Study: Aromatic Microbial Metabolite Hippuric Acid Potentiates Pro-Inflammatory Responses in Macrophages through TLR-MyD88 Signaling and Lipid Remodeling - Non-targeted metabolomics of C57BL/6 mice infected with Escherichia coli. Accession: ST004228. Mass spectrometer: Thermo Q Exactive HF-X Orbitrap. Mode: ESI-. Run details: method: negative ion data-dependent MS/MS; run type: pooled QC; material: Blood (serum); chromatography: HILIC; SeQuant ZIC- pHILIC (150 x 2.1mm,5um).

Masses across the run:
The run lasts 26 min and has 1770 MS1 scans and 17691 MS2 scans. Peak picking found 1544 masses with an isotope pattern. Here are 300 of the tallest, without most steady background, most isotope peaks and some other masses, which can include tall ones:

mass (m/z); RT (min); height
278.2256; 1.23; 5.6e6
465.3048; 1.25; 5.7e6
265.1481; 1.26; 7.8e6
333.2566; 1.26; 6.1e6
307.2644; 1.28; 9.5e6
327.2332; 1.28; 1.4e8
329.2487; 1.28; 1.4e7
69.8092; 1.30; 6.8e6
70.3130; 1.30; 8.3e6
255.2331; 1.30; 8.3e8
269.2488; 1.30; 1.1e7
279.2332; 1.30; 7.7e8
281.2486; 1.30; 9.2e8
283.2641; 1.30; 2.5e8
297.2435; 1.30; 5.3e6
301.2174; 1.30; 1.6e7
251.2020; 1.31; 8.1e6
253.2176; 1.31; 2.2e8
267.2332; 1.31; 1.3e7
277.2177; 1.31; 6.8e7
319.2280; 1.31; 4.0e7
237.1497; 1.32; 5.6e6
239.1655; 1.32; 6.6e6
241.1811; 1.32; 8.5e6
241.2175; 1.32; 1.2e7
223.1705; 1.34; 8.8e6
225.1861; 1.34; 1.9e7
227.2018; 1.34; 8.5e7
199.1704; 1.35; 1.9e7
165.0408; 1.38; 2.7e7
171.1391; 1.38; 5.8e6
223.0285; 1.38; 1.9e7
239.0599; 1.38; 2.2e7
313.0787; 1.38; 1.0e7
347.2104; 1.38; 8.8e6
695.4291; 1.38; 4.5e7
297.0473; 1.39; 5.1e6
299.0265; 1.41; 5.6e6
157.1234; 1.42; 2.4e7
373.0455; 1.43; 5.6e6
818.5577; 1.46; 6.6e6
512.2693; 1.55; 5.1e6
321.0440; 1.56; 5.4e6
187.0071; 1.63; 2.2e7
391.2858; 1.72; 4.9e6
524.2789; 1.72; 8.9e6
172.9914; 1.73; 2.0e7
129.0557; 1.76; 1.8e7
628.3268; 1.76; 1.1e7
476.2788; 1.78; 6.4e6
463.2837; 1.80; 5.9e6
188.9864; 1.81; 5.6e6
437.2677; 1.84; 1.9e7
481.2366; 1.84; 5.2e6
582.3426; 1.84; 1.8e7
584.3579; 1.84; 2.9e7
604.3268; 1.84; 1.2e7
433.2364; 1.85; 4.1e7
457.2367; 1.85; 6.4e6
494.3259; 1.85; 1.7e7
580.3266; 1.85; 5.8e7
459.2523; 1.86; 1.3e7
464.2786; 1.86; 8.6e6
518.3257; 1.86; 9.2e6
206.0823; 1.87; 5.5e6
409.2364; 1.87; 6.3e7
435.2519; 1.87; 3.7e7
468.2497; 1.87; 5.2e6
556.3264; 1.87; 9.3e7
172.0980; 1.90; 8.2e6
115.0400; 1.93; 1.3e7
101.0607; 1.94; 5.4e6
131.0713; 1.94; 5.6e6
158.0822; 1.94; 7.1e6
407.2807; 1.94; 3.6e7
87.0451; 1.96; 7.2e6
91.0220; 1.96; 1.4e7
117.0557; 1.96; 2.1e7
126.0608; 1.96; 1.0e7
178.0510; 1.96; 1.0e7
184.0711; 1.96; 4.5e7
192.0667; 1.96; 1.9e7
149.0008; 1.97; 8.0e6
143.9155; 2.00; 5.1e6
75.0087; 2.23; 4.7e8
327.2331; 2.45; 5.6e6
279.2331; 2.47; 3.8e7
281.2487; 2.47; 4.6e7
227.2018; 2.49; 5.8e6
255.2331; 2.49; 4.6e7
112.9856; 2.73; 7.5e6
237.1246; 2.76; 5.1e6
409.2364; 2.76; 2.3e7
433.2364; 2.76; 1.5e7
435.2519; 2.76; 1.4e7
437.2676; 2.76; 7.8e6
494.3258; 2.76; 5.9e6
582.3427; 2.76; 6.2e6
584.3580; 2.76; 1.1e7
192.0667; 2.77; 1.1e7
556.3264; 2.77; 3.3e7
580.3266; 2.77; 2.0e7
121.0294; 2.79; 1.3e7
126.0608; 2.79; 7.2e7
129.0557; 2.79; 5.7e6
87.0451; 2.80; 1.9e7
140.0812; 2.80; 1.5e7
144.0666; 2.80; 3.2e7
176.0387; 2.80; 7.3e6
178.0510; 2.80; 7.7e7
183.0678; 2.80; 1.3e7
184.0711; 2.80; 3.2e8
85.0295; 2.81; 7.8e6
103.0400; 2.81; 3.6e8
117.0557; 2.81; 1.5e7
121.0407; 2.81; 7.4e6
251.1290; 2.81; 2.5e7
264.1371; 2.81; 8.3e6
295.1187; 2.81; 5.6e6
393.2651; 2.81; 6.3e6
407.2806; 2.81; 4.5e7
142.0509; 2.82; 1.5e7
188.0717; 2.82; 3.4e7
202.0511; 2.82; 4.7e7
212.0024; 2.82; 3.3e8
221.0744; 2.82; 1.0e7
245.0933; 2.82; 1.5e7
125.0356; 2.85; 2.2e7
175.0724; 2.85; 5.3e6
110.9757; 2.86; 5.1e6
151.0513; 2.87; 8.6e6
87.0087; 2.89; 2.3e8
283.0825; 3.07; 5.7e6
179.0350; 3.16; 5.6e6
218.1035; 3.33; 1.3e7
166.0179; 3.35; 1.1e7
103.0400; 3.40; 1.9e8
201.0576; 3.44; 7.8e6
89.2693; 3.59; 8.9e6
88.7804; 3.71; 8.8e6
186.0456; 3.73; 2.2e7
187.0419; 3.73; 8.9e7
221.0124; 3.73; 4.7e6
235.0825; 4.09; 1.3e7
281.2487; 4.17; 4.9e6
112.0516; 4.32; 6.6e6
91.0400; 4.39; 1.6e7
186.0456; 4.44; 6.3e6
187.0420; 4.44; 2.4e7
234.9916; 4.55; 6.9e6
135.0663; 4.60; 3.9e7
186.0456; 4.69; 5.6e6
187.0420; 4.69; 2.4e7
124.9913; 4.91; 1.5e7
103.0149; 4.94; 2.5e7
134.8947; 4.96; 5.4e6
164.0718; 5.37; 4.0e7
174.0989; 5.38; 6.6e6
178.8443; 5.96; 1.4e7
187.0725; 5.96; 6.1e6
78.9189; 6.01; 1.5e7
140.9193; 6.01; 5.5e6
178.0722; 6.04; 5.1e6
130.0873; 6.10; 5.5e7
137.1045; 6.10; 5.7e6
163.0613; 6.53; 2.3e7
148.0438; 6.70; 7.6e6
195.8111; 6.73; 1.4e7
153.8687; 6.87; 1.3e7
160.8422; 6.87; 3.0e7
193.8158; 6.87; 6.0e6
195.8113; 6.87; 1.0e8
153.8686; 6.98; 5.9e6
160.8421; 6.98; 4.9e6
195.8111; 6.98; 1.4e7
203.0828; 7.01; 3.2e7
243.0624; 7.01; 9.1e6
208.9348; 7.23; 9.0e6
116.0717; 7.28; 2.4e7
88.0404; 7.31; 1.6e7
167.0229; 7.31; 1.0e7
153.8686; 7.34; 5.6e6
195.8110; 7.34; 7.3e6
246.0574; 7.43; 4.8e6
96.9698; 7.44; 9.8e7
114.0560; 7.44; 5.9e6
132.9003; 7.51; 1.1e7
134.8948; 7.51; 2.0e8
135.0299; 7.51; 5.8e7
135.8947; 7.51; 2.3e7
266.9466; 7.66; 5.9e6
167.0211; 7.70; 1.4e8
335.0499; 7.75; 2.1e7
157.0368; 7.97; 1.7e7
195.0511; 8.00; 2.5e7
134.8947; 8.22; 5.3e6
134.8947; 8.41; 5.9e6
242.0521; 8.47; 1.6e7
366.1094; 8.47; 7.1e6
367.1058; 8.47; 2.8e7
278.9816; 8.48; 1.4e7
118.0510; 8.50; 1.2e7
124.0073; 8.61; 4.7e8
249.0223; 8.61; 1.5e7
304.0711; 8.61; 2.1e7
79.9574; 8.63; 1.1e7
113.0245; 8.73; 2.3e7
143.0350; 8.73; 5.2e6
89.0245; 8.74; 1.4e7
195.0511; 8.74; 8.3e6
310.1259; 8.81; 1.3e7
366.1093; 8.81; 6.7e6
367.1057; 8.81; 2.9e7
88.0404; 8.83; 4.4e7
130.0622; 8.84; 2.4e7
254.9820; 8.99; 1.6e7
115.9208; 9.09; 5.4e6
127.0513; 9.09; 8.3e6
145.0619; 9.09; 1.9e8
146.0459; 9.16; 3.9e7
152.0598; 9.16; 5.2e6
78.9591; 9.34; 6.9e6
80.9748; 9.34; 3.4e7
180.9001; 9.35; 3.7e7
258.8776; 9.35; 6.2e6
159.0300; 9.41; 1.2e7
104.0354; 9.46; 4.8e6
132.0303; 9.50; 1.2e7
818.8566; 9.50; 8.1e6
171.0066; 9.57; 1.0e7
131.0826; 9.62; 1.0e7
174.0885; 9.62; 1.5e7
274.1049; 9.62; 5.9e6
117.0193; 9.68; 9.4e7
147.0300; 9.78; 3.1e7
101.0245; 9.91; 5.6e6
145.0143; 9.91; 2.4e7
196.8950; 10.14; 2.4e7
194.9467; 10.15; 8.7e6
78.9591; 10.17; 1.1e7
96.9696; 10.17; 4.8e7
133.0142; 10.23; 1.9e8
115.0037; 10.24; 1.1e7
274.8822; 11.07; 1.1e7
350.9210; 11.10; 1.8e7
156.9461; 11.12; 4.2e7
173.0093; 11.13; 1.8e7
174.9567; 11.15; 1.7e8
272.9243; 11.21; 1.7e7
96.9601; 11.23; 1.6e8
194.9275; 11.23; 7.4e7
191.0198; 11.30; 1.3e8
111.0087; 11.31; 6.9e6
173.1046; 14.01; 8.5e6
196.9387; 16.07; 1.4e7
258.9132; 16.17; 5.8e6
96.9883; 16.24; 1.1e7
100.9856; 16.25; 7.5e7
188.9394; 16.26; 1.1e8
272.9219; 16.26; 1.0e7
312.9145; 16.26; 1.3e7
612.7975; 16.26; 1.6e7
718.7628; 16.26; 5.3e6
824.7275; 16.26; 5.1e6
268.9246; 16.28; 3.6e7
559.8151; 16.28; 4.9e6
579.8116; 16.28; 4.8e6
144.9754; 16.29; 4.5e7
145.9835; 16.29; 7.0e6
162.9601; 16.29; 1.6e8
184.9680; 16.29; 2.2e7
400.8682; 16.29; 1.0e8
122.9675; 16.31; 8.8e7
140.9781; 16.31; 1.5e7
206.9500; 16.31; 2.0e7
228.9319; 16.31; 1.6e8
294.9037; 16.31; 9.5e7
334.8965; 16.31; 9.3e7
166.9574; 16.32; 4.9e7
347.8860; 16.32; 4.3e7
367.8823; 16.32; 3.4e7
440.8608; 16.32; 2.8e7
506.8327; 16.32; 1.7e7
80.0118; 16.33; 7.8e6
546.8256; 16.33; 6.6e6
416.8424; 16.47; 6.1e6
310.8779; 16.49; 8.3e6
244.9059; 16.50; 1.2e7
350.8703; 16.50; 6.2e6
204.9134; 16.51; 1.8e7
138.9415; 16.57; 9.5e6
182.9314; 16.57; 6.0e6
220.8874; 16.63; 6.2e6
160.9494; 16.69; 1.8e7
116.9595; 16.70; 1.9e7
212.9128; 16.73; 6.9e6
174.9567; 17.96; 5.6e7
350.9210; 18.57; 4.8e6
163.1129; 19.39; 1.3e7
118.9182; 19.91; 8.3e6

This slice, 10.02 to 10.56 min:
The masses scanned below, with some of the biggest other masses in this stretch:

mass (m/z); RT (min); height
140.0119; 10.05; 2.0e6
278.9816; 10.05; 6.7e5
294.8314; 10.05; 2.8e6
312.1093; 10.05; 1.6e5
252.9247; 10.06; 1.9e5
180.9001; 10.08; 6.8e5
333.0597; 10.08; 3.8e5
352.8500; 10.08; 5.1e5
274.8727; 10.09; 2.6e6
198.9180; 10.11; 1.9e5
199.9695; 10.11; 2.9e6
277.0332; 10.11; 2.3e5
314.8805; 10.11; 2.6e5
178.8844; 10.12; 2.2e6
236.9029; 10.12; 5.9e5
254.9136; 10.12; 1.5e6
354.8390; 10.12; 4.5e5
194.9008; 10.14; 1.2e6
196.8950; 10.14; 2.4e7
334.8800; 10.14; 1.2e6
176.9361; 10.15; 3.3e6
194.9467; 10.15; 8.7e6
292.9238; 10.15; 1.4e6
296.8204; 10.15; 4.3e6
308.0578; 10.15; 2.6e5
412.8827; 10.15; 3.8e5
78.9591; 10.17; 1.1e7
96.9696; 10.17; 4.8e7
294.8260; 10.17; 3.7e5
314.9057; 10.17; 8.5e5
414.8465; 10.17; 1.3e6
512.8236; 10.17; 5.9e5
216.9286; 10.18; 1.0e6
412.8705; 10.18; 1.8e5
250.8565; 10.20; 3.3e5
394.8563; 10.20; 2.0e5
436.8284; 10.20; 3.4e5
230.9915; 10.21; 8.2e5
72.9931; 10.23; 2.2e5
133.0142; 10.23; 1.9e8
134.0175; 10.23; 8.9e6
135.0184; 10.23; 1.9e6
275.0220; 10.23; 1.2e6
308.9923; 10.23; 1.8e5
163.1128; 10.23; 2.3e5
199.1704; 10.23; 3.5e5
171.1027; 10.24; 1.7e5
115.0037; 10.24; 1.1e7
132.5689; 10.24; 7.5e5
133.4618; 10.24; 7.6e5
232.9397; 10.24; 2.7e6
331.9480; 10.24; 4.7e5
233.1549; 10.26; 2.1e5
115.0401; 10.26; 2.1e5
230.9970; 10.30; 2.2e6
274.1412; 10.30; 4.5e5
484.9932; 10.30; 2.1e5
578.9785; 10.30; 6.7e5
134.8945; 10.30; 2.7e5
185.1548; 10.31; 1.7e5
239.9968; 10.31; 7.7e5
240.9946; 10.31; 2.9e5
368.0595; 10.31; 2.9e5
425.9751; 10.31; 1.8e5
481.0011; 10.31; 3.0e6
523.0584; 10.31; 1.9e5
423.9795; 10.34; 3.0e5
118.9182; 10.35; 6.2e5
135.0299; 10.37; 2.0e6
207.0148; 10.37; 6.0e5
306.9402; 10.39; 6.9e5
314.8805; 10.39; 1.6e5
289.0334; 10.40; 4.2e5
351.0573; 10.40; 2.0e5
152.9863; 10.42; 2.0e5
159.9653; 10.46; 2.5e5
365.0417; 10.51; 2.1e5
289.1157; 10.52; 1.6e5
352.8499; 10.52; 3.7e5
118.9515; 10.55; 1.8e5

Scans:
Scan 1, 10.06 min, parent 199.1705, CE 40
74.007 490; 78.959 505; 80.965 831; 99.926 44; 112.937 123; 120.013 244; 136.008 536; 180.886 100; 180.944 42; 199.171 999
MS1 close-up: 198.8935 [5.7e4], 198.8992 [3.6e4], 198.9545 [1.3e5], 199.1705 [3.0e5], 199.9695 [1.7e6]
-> Ion formula probably C12H23O2-. Some main peaks are unassigned, so the spectrum may be mixed. The spectrum may be mixed.

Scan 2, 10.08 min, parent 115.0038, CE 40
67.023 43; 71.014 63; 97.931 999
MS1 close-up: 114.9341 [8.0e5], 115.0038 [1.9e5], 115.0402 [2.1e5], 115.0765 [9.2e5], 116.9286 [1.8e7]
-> Ion formula C4H3O4-; adduct and structure open. The spectrum may be mixed.

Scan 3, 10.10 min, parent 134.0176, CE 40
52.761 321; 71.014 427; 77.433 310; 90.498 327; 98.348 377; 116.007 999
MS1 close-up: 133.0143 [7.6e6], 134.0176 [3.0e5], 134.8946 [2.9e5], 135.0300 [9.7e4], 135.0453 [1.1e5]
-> Ion formula C4H5O5-; adduct and structure open. What was isolated is the M+1 isotope of that ion.

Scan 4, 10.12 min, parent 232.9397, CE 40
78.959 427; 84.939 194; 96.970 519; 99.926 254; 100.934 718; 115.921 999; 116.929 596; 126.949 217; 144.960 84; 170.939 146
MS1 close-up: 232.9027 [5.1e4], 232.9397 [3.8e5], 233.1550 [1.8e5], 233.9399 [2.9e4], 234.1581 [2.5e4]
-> Likely inorganic or metal-containing ion.

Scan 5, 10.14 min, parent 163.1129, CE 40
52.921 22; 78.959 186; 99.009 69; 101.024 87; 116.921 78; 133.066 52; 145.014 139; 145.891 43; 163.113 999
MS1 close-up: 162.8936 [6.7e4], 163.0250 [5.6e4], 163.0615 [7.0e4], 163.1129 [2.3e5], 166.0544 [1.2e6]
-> Ion formula C11H15O-; adduct and structure open. This scan alone may not settle the call. The spectrum may be mixed.

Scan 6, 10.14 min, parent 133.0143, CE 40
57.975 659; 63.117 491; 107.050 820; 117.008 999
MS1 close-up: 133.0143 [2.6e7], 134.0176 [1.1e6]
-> Ion formula C4H5O5-; adduct and structure open. Some main peaks are unassigned, so the spectrum may be mixed.

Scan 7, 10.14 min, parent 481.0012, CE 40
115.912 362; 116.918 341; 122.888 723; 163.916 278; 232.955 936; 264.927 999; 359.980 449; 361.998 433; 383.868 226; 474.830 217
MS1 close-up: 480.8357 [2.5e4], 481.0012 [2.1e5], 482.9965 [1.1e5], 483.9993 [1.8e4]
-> Likely inorganic or metal-containing ion.

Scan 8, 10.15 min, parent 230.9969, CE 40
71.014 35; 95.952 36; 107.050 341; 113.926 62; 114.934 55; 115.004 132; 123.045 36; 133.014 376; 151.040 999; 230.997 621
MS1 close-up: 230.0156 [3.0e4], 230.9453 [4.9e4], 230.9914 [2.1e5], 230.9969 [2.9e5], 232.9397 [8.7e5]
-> Ion C8H7O6S-, likely [M-H]- of C8H8O6S; structure open. Class: Organic sulfuric acids and derivatives.
Annotated peaks:
- 230.997 = C8H7O6S- precursor
- 151.040 = C8H7O3- (SO3 lost)
- 133.014 = C4H5O5- (C4H2OS lost)
- 115.004 = C4H3O4-
- 107.050 = C7H7O-

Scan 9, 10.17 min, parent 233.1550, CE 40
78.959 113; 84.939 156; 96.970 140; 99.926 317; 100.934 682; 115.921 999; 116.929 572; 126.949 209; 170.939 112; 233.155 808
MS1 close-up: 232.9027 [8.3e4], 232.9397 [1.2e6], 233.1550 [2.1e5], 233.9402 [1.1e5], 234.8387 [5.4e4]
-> Ion formula probably C15H21O2-. Some main peaks are unassigned, so the spectrum may be mixed. The spectrum may be mixed.

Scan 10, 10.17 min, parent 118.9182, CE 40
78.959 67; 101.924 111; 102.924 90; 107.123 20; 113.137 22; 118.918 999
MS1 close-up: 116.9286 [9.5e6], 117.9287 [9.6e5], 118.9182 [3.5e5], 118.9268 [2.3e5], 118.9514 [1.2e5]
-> Likely inorganic or metal-containing ion. The spectrum may be mixed.

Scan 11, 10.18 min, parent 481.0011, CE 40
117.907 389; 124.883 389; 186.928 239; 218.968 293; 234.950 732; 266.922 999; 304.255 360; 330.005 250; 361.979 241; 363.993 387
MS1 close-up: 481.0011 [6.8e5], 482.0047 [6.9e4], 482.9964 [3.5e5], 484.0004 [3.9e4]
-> Likely inorganic or metal-containing ion.

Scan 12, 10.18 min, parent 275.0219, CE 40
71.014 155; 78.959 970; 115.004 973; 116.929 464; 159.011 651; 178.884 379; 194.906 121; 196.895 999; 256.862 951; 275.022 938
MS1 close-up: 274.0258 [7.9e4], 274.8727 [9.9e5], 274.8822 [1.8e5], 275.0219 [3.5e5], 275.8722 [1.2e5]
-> Likely inorganic or metal-containing ion. The spectrum may be mixed.

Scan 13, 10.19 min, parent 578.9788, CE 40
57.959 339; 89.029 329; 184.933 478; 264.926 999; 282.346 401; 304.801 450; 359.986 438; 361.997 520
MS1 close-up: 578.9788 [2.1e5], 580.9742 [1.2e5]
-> Likely inorganic or metal-containing ion.

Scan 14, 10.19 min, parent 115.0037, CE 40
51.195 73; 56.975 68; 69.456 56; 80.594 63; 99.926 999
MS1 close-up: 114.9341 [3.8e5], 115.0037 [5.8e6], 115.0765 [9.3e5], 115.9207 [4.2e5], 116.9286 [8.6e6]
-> Ion formula C4H3O4-; adduct and structure open. This scan alone may not settle the call. Some main peaks are unassigned, so the spectrum may be mixed.

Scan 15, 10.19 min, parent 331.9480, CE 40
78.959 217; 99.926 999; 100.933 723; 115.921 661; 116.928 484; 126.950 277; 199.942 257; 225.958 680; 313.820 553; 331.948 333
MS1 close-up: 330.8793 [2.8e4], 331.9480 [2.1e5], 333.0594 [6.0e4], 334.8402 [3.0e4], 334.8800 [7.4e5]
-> Likely inorganic or metal-containing ion.

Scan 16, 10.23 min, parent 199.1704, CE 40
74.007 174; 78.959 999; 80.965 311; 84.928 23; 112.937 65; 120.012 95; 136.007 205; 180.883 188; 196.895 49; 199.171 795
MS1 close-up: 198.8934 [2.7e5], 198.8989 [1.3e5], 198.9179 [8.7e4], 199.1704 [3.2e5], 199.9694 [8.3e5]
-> Ion formula probably C12H23O2-. Some main peaks are unassigned, so the spectrum may be mixed. The spectrum may be mixed.

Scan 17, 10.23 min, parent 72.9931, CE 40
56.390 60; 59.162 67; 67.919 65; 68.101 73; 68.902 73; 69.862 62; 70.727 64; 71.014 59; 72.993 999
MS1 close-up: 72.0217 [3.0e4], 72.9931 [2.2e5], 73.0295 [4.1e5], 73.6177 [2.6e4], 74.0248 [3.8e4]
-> Ion formula C2HO3-; adduct and structure open. The spectrum may be mixed.

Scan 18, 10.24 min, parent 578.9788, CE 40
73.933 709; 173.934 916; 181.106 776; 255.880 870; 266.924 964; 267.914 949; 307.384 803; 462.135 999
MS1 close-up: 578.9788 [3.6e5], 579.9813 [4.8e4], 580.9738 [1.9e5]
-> Likely inorganic or metal-containing ion.

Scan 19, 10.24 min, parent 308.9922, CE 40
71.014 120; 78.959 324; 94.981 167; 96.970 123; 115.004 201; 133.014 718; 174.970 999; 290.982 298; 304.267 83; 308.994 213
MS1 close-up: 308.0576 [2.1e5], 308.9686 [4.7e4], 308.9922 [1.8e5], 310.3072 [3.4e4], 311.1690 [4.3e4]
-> Losses from the precursor: H2O to 290.982. No confident formula. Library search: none.

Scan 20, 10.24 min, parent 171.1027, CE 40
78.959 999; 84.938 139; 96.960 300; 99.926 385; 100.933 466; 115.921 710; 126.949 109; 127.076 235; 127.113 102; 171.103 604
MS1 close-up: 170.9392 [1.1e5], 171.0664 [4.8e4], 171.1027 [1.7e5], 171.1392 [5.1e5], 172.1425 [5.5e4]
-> Ion formula probably C9H15O3-. The spectrum may be mixed.

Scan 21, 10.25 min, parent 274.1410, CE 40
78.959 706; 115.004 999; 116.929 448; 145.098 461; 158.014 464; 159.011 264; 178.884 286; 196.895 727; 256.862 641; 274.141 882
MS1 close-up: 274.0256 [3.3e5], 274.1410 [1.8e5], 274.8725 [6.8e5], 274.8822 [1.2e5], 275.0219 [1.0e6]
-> Ion formula probably C11H20N3O5-. The spectrum may be mixed.

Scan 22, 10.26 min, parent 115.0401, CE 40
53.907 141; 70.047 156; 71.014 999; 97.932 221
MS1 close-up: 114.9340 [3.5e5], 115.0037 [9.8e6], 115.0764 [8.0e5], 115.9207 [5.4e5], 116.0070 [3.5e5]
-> Ion C5H7O3-, likely [M-H]- of C5H8O3; structure open.
Annotated peaks:
- 71.014 = C3H3O2- (C2H4O lost)
Ranked candidates for C5H8O3 [M-H]-:
- 2-Oxopentanoic acid, CCCC(=O)C(=O)O (0.42)
- 4-methyloxetane-2-carboxylic acid, CC1CC(C(=O)O)O1 (0.03)
- other (0.55)

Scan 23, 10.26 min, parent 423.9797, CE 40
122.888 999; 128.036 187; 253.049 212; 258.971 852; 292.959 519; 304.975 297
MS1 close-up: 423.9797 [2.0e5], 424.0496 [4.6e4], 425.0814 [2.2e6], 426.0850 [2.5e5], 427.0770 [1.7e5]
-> Likely inorganic or metal-containing ion.

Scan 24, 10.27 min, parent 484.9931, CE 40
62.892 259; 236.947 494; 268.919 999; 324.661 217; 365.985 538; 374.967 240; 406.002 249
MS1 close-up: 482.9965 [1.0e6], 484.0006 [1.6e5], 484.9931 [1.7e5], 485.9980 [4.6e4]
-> Likely inorganic or metal-containing ion.

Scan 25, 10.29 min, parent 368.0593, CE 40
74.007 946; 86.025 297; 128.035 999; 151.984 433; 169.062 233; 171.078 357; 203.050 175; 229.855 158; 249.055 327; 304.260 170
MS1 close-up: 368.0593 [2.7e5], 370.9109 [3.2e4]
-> Tentatively NC(CCC(=O)NC(CSSCC(N)C(=O)O)C(=O)O)C(=O)O (C11H19N3O7S2, [M-H]-).
Annotated peaks:
- 249.055 = C8H13N2O5S-
- 203.050 = C7H11N2O3S-
- 171.078 = C7H11N2O3-
- 169.062 = C7H9N2O3-
- 128.035 = C5H6NO3-
- 86.025 = C3H4NO2-
- 74.007 = C2H4NS-
Ranked candidates for C11H19N3O7S2 [M-H]-:
- NC(CCC(=O)NC(CSSCC(N)C(=O)O)C(=O)O)C(=O)O (0.61)
- gamma-glutamylcystine, NC(CCC(=O)C(SSCC(N)C(=O)O)C(N)C(=O)O)C(=O)O (0.05)
- other (0.34)

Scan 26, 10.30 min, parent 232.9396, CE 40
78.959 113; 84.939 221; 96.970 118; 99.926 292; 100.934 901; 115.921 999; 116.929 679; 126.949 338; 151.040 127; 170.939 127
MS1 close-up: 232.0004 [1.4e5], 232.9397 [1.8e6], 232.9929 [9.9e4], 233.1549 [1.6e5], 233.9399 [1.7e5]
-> Likely inorganic or metal-containing ion.

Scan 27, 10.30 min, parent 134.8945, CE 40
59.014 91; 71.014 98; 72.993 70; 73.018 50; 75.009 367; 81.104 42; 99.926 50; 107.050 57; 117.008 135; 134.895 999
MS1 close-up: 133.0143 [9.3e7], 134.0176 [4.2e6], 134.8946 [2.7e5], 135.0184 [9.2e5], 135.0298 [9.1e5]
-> No confident formula. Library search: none. The spectrum may be mixed.

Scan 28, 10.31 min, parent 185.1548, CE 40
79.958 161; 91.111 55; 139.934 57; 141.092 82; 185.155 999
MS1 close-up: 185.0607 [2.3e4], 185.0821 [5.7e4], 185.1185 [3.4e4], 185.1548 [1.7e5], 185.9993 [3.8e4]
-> Ion C11H21O2-, likely [M-H]- of C11H22O2; structure open.

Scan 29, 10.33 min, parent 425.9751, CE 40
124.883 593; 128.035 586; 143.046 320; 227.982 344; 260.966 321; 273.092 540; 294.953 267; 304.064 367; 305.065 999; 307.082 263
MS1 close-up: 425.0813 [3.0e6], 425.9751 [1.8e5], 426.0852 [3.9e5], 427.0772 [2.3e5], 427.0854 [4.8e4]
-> No confident formula. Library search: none. The spectrum may be mixed.

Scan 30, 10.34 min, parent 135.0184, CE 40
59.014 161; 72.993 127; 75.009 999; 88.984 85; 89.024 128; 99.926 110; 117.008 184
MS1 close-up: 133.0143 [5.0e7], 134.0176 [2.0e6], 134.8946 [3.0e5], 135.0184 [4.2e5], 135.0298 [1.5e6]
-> No confident formula. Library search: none. The spectrum may be mixed.

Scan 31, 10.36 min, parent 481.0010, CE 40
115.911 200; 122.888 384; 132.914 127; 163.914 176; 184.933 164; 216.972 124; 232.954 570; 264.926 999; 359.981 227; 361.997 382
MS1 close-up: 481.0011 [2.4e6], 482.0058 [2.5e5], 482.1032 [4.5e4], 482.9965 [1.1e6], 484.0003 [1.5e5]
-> Likely inorganic or metal-containing ion.

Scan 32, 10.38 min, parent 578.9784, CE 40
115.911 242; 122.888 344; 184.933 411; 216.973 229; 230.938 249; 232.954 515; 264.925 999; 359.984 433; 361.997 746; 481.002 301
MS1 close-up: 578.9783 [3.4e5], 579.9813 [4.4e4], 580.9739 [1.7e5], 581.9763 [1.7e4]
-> Likely inorganic or metal-containing ion.

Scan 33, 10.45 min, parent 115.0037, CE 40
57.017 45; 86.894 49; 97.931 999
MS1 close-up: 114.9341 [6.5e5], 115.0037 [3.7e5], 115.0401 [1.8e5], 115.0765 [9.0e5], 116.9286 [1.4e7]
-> Ion formula probably C4H3O4-. The spectrum may be mixed.

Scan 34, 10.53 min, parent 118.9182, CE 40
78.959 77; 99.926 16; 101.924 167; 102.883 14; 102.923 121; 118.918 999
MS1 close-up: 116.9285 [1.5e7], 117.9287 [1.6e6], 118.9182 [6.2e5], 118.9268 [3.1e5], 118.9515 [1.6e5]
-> Likely inorganic or metal-containing ion. The spectrum may be mixed.

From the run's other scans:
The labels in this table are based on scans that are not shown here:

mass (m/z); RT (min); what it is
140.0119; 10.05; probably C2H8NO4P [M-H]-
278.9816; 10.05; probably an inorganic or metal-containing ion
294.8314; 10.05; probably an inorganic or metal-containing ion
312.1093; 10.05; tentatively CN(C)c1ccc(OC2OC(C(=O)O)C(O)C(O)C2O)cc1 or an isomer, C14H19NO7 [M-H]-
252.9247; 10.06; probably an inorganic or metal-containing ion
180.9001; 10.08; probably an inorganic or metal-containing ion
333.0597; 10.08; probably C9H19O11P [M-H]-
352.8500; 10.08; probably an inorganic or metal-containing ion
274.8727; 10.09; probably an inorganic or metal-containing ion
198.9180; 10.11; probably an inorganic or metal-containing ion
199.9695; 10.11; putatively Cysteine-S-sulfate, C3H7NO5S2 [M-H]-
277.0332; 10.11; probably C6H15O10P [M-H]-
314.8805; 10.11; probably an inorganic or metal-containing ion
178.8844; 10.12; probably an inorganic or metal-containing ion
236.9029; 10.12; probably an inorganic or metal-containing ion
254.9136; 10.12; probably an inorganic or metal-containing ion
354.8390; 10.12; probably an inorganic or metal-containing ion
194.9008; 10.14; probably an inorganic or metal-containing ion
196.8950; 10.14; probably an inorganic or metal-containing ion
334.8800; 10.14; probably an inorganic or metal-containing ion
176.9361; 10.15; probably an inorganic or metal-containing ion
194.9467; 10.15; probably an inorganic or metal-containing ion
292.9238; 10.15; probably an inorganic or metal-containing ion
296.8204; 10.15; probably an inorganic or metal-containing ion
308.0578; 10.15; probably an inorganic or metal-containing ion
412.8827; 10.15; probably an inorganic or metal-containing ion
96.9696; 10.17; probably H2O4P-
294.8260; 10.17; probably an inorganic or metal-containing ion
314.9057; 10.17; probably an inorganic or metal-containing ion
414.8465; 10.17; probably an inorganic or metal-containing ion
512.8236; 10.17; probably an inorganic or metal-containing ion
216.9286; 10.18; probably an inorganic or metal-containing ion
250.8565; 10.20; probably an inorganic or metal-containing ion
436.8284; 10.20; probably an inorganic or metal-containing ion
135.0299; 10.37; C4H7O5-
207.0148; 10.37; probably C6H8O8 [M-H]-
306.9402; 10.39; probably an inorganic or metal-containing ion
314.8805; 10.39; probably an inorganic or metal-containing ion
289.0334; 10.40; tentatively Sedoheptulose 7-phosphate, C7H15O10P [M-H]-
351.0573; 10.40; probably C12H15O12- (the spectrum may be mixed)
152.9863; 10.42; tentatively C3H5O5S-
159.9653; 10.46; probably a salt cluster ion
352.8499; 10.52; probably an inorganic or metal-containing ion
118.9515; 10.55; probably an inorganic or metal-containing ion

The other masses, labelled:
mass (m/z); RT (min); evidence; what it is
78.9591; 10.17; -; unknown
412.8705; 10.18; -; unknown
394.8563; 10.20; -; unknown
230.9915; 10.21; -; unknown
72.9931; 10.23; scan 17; probably C2HO3- (the spectrum may be mixed)
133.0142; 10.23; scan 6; probably C4H5O5- (the spectrum may be mixed)
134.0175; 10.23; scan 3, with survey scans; probably an isotope peak of 133.0142
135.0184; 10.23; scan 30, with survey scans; probably an isotope peak of 133.0142
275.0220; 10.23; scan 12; probably an inorganic or metal-containing ion
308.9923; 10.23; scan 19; unknown
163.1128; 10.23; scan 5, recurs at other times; probably C11H15O- (the spectrum may be mixed) (perhaps background, or a peak's tail)
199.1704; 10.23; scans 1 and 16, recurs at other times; tentatively C12H23O2- (the spectrum may be mixed) (perhaps background, or a peak's tail)
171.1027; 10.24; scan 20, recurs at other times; tentatively C9H15O3- (the spectrum may be mixed) (perhaps background, or a peak's tail)
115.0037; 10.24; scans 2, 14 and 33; probably C4H3O4- (the spectrum may be mixed)
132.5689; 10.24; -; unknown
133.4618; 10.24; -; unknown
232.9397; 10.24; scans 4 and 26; probably an inorganic or metal-containing ion
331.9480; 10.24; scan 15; probably an inorganic or metal-containing ion
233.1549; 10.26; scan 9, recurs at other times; tentatively C15H21O2- (the spectrum may be mixed) (perhaps background, or a peak's tail)
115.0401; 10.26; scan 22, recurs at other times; probably C5H8O3 [M-H]- (perhaps background, or a peak's tail)
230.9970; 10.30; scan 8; probably C8H8O6S [M-H]-
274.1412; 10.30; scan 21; tentatively C11H20N3O5- (the spectrum may be mixed)
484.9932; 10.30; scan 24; probably an inorganic or metal-containing ion
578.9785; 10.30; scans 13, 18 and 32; probably an inorganic or metal-containing ion
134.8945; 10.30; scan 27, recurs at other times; unknown (perhaps background, or a peak's tail)
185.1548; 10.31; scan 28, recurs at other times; probably C11H22O2 [M-H]- (perhaps background, or a peak's tail)
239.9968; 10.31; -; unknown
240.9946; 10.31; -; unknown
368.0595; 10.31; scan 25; tentatively NC(CCC(=O)NC(CSSCC(N)C(=O)O)C(=O)O)C(=O)O, C11H19N3O7S2 [M-H]-
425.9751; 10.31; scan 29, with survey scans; probably an isotope peak of 423.9795
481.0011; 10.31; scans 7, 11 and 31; probably an inorganic or metal-containing ion
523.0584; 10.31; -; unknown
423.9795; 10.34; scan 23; probably an inorganic or metal-containing ion
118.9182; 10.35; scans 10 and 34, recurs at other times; probably an inorganic or metal-containing ion (perhaps background, or a peak's tail)
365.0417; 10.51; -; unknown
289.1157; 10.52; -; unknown